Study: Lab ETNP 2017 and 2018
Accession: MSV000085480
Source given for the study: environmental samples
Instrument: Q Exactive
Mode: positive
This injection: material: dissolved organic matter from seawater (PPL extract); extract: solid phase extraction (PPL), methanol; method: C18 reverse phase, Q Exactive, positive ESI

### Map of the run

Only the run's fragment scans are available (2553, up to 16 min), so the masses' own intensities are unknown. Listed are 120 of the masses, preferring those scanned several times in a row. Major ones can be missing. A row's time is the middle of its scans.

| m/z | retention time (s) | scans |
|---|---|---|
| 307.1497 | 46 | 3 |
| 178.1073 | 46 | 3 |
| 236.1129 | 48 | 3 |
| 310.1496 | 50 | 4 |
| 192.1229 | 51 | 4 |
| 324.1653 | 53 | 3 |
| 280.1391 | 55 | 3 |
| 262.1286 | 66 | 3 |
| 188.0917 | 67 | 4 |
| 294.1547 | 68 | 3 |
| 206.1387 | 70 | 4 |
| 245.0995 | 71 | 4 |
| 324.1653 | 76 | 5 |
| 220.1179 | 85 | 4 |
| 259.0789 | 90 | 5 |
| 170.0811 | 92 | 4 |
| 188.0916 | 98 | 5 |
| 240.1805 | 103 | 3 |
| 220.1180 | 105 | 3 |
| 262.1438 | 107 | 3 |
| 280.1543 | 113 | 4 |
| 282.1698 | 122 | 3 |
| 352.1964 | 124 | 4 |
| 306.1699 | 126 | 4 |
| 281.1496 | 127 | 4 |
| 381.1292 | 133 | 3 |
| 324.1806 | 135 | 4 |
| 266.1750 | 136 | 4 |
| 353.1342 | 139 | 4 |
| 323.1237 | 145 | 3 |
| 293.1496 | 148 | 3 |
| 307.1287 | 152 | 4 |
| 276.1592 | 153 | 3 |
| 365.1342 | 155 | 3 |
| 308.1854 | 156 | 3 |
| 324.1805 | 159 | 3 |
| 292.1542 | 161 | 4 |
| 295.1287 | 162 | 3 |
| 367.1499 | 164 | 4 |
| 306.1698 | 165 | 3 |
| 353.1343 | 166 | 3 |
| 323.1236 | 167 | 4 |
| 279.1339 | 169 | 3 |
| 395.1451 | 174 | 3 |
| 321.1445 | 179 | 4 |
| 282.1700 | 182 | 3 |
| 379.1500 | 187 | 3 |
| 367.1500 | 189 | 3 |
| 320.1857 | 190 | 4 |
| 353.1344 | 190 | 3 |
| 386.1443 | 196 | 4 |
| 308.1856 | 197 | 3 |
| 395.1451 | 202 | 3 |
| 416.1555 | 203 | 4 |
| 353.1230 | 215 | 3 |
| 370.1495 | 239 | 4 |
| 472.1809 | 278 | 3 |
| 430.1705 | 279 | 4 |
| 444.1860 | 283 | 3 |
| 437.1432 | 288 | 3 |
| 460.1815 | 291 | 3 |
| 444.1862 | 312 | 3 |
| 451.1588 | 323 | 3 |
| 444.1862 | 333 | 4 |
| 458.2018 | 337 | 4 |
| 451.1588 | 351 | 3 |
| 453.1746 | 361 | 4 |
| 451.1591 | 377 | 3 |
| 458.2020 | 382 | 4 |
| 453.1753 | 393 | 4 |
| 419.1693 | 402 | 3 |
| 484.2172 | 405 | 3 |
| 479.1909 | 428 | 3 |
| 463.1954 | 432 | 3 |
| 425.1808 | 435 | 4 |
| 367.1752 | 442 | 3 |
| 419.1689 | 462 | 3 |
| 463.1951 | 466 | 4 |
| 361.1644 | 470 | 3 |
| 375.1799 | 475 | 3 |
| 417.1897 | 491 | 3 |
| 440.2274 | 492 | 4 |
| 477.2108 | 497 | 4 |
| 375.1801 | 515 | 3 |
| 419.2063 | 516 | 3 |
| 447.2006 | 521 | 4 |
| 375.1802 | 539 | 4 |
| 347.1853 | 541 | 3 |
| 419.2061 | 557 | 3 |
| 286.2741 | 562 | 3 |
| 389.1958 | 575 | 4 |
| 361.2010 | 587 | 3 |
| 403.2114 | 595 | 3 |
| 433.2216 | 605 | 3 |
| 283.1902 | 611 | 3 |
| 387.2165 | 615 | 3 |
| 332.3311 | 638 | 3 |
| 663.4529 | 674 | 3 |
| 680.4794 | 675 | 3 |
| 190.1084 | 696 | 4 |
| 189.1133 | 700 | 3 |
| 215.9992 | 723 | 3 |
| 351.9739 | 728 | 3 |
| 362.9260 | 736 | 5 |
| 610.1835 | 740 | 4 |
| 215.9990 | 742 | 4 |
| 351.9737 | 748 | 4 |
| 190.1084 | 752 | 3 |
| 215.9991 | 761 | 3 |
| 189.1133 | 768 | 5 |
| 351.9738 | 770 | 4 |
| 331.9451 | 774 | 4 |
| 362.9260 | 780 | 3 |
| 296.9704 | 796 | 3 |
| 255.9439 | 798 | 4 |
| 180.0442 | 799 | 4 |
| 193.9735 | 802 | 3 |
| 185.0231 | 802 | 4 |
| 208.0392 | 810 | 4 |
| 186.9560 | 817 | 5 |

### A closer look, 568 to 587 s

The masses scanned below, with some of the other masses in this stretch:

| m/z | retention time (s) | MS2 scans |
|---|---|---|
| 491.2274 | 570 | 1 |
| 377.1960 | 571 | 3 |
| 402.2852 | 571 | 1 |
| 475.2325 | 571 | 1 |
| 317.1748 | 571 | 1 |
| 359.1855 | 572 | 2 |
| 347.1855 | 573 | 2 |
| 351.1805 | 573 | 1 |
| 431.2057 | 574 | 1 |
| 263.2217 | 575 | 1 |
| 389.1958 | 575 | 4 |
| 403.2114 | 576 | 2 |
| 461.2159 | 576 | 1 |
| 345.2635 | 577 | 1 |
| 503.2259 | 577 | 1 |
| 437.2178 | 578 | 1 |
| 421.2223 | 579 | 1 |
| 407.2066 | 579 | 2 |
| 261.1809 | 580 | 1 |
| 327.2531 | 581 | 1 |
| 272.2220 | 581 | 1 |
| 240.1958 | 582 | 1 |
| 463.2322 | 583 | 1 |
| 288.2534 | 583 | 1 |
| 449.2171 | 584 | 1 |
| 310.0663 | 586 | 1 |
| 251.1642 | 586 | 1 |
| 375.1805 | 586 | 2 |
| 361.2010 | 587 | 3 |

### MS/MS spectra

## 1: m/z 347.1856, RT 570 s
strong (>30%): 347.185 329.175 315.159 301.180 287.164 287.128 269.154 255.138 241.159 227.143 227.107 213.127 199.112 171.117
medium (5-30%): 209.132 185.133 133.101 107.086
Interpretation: The ion is C20H27O5+. Confidence 1.00.
Peaks:
  107.086 C8H11+
  133.101 C10H13+
  171.117 C13H15+
  185.133 C14H17+
  199.112 C14H15O+
  209.132 C16H17+
  213.127 C15H17O+
  227.107 C15H15O2+
  227.143 C16H19O+
  241.159 C17H21O+
  255.138 C17H19O2+ (loss of C3H8O3)
  269.154 C18H21O2+ (loss of C2H6O3)
  287.128 C17H19O4+ (loss of C3H8O)
  287.164 C18H23O3+ (loss of C2H4O2)
  301.180 C19H25O3+ (loss of CH2O2)
  315.159 C19H23O4+ (loss of CH4O)
  329.175 C20H25O4+ (loss of H2O)
  347.185 precursor

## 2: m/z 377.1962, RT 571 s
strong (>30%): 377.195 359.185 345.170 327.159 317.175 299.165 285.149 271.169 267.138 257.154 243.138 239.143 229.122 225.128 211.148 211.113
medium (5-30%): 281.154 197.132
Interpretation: The ion is C21H29O6+. Confidence 1.00.
Peaks:
  197.132 C15H17+
  211.113 C15H15O+
  211.148 C16H19+
  225.128 C16H17O+
  229.122 C15H17O2+
  239.143 C17H19O+
  243.138 C16H19O2+
  257.154 C17H21O2+
  267.138 C18H19O2+
  271.169 C18H23O2+
  281.154 C19H21O2+
  285.149 C18H21O3+ (loss of C3H8O3)
  299.165 C19H23O3+ (loss of C2H6O3)
  317.175 C19H25O4+ (loss of C2H4O2)
  327.159 C20H23O4+
  345.170 C20H25O5+ (loss of CH4O)
  359.185 C21H27O5+ (loss of H2O)
  377.195 precursor

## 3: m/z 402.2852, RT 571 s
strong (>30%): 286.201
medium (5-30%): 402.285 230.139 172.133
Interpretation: [M+H]+ of C21H39NO6; best candidate, uncertain: butyl 3-[bis(3-butoxy-3-oxopropyl)amino]propanoate, CCCCOC(=O)CCN(CCC(=O)OCCCC)CCC(=O)OCCCC. Confidence 0.54.
Peaks:
  172.133 C9H18NO2+
  230.139 C11H20NO4+
  286.201 C15H28NO4+
  402.285 precursor
Ranked candidates for C21H39NO6 [M+H]+:
  butyl 3-[bis(3-butoxy-3-oxopropyl)amino]propanoate, CCCCOC(=O)CCN(CCC(=O)OCCCC)CCC(=O)OCCCC, p=54%
  CC(C)COC(=O)CCN(CCC(=O)OCC(C)C)CCC(=O)OCC(C)C, p=9%
  none of these, p=37%

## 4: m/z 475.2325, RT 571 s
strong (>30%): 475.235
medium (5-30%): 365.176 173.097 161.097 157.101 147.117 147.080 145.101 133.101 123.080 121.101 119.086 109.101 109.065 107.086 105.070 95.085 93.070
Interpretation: The ion is C26H35O8+. Confidence 0.99.
Peaks:
  93.070 C7H9+
  95.085 C7H11+
  105.070 C8H9+
  107.086 C8H11+
  109.065 C7H9O+
  109.101 C8H13+
  119.086 C9H11+
  121.101 C9H13+
  123.080 C8H11O+
  133.101 C10H13+
  145.101 C11H13+
  147.080 C10H11O+
  147.117 C11H15+
  157.101 C12H13+
  161.097 C11H13O+
  173.097 C12H13O+
  365.176 C23H25O4+
  475.235 precursor
Ranked candidates for C26H34O8 [M+H]+:
  Terretonin D, C=C1CC2C3(C)CCC(=O)C(C)(C)C3C(=O)C(O)C2(C)C2C(=O)OC(C)(C(=O)OC)C(=O)C12C, p=19%
  Terreustoxin E, C=C1CC2C3(C)CCC(=O)C(C)(C)C3C(=O)C(O)C2(C)C2(C(=O)OC)C(=O)C(C)OC(=O)C12C, p=8%
  none of these, p=73%

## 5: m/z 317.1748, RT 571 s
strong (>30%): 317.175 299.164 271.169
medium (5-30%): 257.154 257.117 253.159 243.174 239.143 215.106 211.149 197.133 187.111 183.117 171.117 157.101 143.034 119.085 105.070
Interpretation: The ion is C19H25O4+. Confidence 1.00.
Peaks:
  105.070 C8H9+
  119.085 C9H11+
  143.034 C6H7O4+
  157.101 C12H13+
  171.117 C13H15+
  183.117 C14H15+
  187.111 C13H15O+
  197.133 C15H17+
  211.149 C16H19+
  215.106 C14H15O2+
  239.143 C17H19O+ (loss of C2H6O3)
  243.174 C17H23O+ (loss of C2H2O3)
  253.159 C18H21O+ (loss of CH2O2 + H2O)
  257.117 C16H17O3+ (loss of C3H8O)
  257.154 C17H21O2+ (loss of C2H4O2)
  271.169 C18H23O2+ (loss of CH2O2)
  299.164 C19H23O3+ (loss of H2O)
  317.175 precursor

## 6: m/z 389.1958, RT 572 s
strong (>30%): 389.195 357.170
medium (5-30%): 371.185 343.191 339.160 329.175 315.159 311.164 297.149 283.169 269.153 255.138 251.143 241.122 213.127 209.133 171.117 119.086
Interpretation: The ion is C22H29O6+. Confidence 1.00.
Peaks:
  119.086 C9H11+
  171.117 C13H15+
  209.133 C16H17+
  213.127 C15H17O+
  241.122 C16H17O2+
  251.143 C18H19O+
  255.138 C17H19O2+
  269.153 C18H21O2+
  283.169 C19H23O2+
  297.149 C19H21O3+ (loss of C3H8O3)
  311.164 C20H23O3+ (loss of C2H6O3)
  315.159 C19H23O4+ (loss of C3H6O2)
  329.175 C20H25O4+ (loss of C2H4O2)
  343.191 C21H27O4+ (loss of CH2O2)
  357.170 C21H25O5+ (loss of CH4O)
  371.185 C22H27O5+ (loss of H2O)
  389.195 precursor

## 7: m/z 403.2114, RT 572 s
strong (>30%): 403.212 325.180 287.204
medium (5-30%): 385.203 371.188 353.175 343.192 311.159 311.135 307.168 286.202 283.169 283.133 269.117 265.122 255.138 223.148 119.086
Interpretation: The ion is C23H31O6+. Confidence 1.00.
Peaks:
  119.086 C9H11+
  223.148 C17H19+
  255.138 C17H19O2+
  269.117 C17H17O3+
  283.133 C18H19O3+
  283.169 C19H23O2+
  307.168 C21H23O2+
  325.180 C21H25O3+ (loss of C2H6O3)
  353.175 C22H25O4+
  403.212 precursor

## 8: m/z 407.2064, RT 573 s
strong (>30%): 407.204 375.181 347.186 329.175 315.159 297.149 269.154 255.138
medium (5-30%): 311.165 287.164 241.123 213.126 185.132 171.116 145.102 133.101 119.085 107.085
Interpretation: Ion C22H31O7+, likely [M+H]+ of C22H30O7; structure open. Confidence 0.85.
Peaks:
  107.085 C8H11+
  119.085 C9H11+
  133.101 C10H13+
  145.102 C11H13+
  171.116 C13H15+
  185.132 C14H17+
  241.123 C16H17O2+
  255.138 C17H19O2+
  269.154 C18H21O2+
  287.164 C18H23O3+
  297.149 C19H21O3+
  311.165 C20H23O3+
  315.159 C19H23O4+ (loss of C3H8O3)
  329.175 C20H25O4+ (loss of C2H6O3)
  347.186 C20H27O5+ (loss of C2H4O2)
  375.181 C21H27O6+ (loss of CH4O)
  407.204 precursor

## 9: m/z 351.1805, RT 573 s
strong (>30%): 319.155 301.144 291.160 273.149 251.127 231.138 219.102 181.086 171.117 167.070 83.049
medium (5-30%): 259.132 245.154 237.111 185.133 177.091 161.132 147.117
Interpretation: The ion is C19H27O6+. Confidence 0.97.
Peaks:
  83.049 C5H7O+
  147.117 C11H15+
  161.132 C12H17+
  167.070 C9H11O3+
  171.117 C13H15+
  177.091 C11H13O2+
  181.086 C10H13O3+
  185.133 C14H17+
  219.102 C13H15O3+
  231.138 C15H19O2+
  245.154 C16H21O2+
  251.127 C14H19O4+
  259.132 C16H19O3+ (loss of C3H8O3)
  273.149 C17H21O3+ (loss of C2H6O3)
  291.160 C17H23O4+ (loss of C2H4O2)
  301.144 C18H21O4+
  319.155 C18H23O5+ (loss of CH4O)

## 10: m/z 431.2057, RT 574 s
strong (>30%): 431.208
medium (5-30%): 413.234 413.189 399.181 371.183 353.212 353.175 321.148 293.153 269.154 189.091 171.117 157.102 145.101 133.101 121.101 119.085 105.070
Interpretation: Ion formula probably C24H31O7+. Confidence 0.81.
Peaks:
  105.070 C8H9+
  119.085 C9H11+
  121.101 C9H13+
  133.101 C10H13+
  145.101 C11H13+
  157.102 C12H13+
  171.117 C13H15+
  189.091 C12H13O2+
  269.154 C18H21O2+
  293.153 C20H21O2+
  321.148 C21H21O3+
  353.175 C22H25O4+ (loss of C2H6O3)
  399.181 C23H27O6+ (loss of CH4O)
  431.208 precursor

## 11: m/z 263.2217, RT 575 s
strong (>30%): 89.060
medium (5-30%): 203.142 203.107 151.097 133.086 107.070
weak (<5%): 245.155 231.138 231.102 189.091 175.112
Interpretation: Tentatively 2-[2-(2-octoxyethoxy)ethoxy]ethanol, CCCCCCCCOCCOCCOCCO or a related isomer (C14H30O4, [M+H]+). Confidence 0.51.
Peaks:
  107.070 C4H11O3+
  151.097 C6H15O4+
Ranked candidates for C14H30O4 [M+H]+:
  2-[2-(2-octoxyethoxy)ethoxy]ethanol, CCCCCCCCOCCOCCOCCO, p=20%
  none of these, p=80%

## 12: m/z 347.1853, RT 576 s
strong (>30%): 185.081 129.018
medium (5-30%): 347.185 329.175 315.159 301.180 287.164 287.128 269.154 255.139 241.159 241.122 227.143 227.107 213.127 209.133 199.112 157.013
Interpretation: The ion is C20H27O5+. Confidence 0.99.
Peaks:
  129.018 C5H5O4+
  157.013 C6H5O5+
  185.081 C9H13O4+
  199.112 C14H15O+
  209.133 C16H17+
  213.127 C15H17O+
  227.107 C15H15O2+
  227.143 C16H19O+
  241.122 C16H17O2+
  241.159 C17H21O+
  255.139 C17H19O2+ (loss of C3H8O3)
  269.154 C18H21O2+ (loss of C2H6O3)
  287.128 C17H19O4+ (loss of C3H8O)
  287.164 C18H23O3+ (loss of C2H4O2)
  301.180 C19H25O3+ (loss of CH2O2)
  315.159 C19H23O4+ (loss of CH4O)
  329.175 C20H25O4+ (loss of H2O)
  347.185 precursor

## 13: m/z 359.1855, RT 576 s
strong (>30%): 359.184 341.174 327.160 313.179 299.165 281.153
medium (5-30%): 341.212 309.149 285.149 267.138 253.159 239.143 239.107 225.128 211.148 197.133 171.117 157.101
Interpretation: The ion is C21H27O5+. Confidence 1.00.
Peaks:
  157.101 C12H13+
  171.117 C13H15+
  197.133 C15H17+
  211.148 C16H19+
  225.128 C16H17O+
  239.107 C16H15O2+
  239.143 C17H19O+
  253.159 C18H21O+
  267.138 C18H19O2+ (loss of C3H8O3)
  281.153 C19H21O2+ (loss of C2H6O3)
  285.149 C18H21O3+ (loss of C3H6O2)
  299.165 C19H23O3+ (loss of C2H4O2)
  309.149 C20H21O3+
  313.179 C20H25O3+ (loss of CH2O2)
  327.160 C20H23O4+ (loss of CH4O)
  341.174 C21H25O4+ (loss of H2O)
  359.184 precursor

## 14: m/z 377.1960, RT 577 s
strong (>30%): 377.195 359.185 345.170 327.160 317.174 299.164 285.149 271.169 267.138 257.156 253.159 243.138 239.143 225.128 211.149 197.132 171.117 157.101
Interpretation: Ion C21H29O6+, likely [M+H]+ of C21H28O6; structure open. Confidence 0.88.
Peaks:
  157.101 C12H13+
  171.117 C13H15+
  197.132 C15H17+
  211.149 C16H19+
  225.128 C16H17O+
  239.143 C17H19O+
  243.138 C16H19O2+
  253.159 C18H21O+
  267.138 C18H19O2+
  271.169 C18H23O2+
  285.149 C18H21O3+ (loss of C3H8O3)
  299.164 C19H23O3+ (loss of C2H6O3)
  317.174 C19H25O4+ (loss of C2H4O2)
  327.160 C20H23O4+
  345.170 C20H25O5+ (loss of CH4O)
  359.185 C21H27O5+ (loss of H2O)
  377.195 precursor

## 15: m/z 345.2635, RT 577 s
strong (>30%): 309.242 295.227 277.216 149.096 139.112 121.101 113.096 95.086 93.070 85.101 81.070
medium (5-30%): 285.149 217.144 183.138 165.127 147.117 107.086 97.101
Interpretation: Tentatively the lipid FA 18:1;O3 methyl ester (C19H36O5, [M+H]+). Confidence 0.52.
Peaks:
  81.070 C6H9+
  85.101 C6H13+
  93.070 C7H9+
  95.086 C7H11+
  97.101 C7H13+
  107.086 C8H11+
  113.096 C7H13O+
  121.101 C9H13+
  139.112 C9H15O+
  147.117 C11H15+
  149.096 C10H13O+
  165.127 C11H17O+
  183.138 C11H19O2+
  217.144 C11H21O4+
  277.216 C18H29O2+
  295.227 C18H31O3+
  309.242 C19H33O3+ (loss of 2 H2O)

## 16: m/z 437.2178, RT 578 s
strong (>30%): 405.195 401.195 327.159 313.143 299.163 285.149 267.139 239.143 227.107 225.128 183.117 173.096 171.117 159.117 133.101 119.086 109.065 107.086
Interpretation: Ion C23H33O8+, likely [M+H]+ of C23H32O8; structure open. Confidence 0.84.
Peaks:
  107.086 C8H11+
  109.065 C7H9O+
  119.086 C9H11+
  133.101 C10H13+
  159.117 C12H15+
  171.117 C13H15+
  173.096 C12H13O+
  183.117 C14H15+
  225.128 C16H17O+
  227.107 C15H15O2+
  239.143 C17H19O+
  285.149 C18H21O3+
  299.163 C19H23O3+
  327.159 C20H23O4+
  401.195 C23H29O6+ (loss of 2 H2O)

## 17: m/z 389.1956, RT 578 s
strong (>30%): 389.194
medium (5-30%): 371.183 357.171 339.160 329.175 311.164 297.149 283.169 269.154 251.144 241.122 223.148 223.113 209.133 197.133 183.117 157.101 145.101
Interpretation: The ion is C22H29O6+. Confidence 1.00.
Peaks:
  145.101 C11H13+
  157.101 C12H13+
  183.117 C14H15+
  197.133 C15H17+
  209.133 C16H17+
  223.148 C17H19+
  241.122 C16H17O2+
  251.144 C18H19O+
  269.154 C18H21O2+
  283.169 C19H23O2+
  297.149 C19H21O3+ (loss of C3H8O3)
  311.164 C20H23O3+ (loss of C2H6O3)
  329.175 C20H25O4+ (loss of C2H4O2)
  339.160 C21H23O4+
  357.171 C21H25O5+ (loss of CH4O)
  389.194 precursor

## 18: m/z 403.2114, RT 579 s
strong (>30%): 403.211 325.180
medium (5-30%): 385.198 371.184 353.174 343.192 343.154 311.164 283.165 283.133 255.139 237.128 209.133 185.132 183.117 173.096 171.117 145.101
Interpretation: The ion is C23H31O6+. Confidence 0.99.
Peaks:
  145.101 C11H13+
  171.117 C13H15+
  173.096 C12H13O+
  183.117 C14H15+
  185.132 C14H17+
  209.133 C16H17+
  237.128 C17H17O+
  255.139 C17H19O2+
  283.133 C18H19O3+
  311.164 C20H23O3+ (loss of C3H8O3)
  325.180 C21H25O3+ (loss of C2H6O3)
  343.154 C20H23O5+ (loss of C3H8O)
  353.174 C22H25O4+
  371.184 C22H27O5+ (loss of CH4O)
  403.211 precursor

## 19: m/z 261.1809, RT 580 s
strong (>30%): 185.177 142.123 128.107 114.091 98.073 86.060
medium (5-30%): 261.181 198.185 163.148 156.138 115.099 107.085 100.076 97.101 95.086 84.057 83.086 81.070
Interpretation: Ion C12H25N2O4+, likely [M+H]+ of C12H24N2O4; structure open. Confidence 0.91.
Peaks:
  81.070 C6H9+
  83.086 C6H11+
  86.060 C4H8NO+
  95.086 C7H11+
  97.101 C7H13+
  100.076 C5H10NO+
  107.085 C8H11+
  114.091 C6H12NO+
  128.107 C7H14NO+
  142.123 C8H16NO+
  156.138 C9H18NO+
  261.181 precursor

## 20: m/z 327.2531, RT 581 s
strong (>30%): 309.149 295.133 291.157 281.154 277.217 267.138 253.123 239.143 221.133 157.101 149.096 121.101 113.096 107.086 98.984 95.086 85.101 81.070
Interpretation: Ion C19H35O4+, likely [M+H]+ of C19H34O4; structure open. Confidence 0.85.
Peaks:
  81.070 C6H9+
  85.101 C6H13+
  95.086 C7H11+
  107.086 C8H11+
  113.096 C7H13O+
  121.101 C9H13+
  149.096 C10H13O+
  157.101 C12H13+
  277.217 C18H29O2+

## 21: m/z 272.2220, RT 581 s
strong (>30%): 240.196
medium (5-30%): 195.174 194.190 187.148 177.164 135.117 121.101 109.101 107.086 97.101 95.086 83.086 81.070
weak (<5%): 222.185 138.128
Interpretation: The ion is C15H30NO3+. Confidence 1.00.
Peaks:
  81.070 C6H9+
  83.086 C6H11+
  95.086 C7H11+
  97.101 C7H13+
  107.086 C8H11+
  109.101 C8H13+
  121.101 C9H13+
  135.117 C10H15+
  138.128 C9H16N+
  177.164 C13H21+
  187.148 C14H19+
  194.190 C13H24N+ (loss of C2H6O3)
  195.174 C13H23O+ (loss of C2H7NO2)
  222.185 C14H24NO+
  240.196 C14H26NO2+ (loss of CH4O)

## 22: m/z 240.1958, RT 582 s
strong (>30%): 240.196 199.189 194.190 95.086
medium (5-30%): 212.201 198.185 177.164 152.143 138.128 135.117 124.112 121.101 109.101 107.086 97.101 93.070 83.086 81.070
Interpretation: The ion is C14H26NO2+. Confidence 1.00.
Peaks:
  81.070 C6H9+
  83.086 C6H11+
  93.070 C7H9+
  95.086 C7H11+
  97.101 C7H13+
  107.086 C8H11+
  109.101 C8H13+
  121.101 C9H13+
  124.112 C8H14N+
  135.117 C10H15+
  138.128 C9H16N+
  152.143 C10H18N+ (loss of C4H8O2)
  177.164 C13H21+ (loss of CH5NO2)
  194.190 C13H24N+ (loss of CH2O2)
  198.185 C12H24NO+ (loss of C2H2O)
  212.201 C13H26NO+ (loss of CO)
  240.196 precursor

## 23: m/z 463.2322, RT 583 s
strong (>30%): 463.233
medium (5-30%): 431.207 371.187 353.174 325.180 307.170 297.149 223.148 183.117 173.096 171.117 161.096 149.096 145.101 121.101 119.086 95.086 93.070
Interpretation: The ion is C25H35O8+. Confidence 0.99.
Peaks:
  93.070 C7H9+
  95.086 C7H11+
  119.086 C9H11+
  121.101 C9H13+
  145.101 C11H13+
  149.096 C10H13O+
  161.096 C11H13O+
  171.117 C13H15+
  173.096 C12H13O+
  183.117 C14H15+
  223.148 C17H19+
  297.149 C19H21O3+
  325.180 C21H25O3+
  353.174 C22H25O4+
  431.207 C24H31O7+ (loss of CH4O)
  463.233 precursor

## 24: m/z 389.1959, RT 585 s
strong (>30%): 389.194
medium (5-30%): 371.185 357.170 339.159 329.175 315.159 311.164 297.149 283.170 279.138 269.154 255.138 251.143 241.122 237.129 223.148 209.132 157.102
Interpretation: The ion is C22H29O6+. Confidence 1.00.
Peaks:
  157.102 C12H13+
  209.132 C16H17+
  223.148 C17H19+
  241.122 C16H17O2+
  251.143 C18H19O+
  255.138 C17H19O2+
  269.154 C18H21O2+
  279.138 C19H19O2+
  283.170 C19H23O2+
  297.149 C19H21O3+ (loss of C3H8O3)
  311.164 C20H23O3+ (loss of C2H6O3)
  315.159 C19H23O4+ (loss of C3H6O2)
  329.175 C20H25O4+ (loss of C2H4O2)
  339.159 C21H23O4+
  357.170 C21H25O5+ (loss of CH4O)
  371.185 C22H27O5+ (loss of H2O)
  389.194 precursor

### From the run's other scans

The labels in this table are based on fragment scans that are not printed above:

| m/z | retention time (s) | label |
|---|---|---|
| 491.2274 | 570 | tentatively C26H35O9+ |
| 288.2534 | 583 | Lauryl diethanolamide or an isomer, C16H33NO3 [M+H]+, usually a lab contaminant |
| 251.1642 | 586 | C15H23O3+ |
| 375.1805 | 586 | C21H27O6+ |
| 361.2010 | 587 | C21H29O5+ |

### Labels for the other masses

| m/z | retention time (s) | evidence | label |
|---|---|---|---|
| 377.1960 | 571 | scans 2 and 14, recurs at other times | probably C21H28O6 [M+H]+ (perhaps background, or a peak's tail) |
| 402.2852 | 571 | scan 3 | tentatively butyl 3-[bis(3-butoxy-3-oxopropyl)amino]propanoate, C21H39NO6 [M+H]+, usually a lab contaminant |
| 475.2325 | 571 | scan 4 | C26H35O8+ |
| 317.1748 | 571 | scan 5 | C19H25O4+ |
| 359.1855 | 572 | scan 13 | C21H27O5+ |
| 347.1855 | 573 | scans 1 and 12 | C20H27O5+ |
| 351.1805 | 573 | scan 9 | C19H27O6+ |
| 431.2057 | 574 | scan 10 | tentatively C24H31O7+ |
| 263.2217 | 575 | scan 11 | tentatively 2-[2-(2-octoxyethoxy)ethoxy]ethanol or an isomer, C14H30O4 [M+H]+, usually a lab contaminant |
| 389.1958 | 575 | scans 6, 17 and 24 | C22H29O6+ |
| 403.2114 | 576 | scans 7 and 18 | C23H31O6+ |
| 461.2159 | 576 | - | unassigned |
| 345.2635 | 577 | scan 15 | tentatively FA 18:1;O3 methyl ester, C19H36O5 [M+H]+ |
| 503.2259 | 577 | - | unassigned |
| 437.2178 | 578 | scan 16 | probably C23H32O8 [M+H]+ |
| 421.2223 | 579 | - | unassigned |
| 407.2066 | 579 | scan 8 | probably C22H30O7 [M+H]+ |
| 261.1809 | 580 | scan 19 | probably C12H24N2O4 [M+H]+ |
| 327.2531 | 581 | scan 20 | probably C19H34O4 [M+H]+ |
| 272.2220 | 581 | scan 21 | C15H30NO3+ |
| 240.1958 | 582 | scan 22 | C14H26NO2+ |
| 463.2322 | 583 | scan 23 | C25H35O8+ |
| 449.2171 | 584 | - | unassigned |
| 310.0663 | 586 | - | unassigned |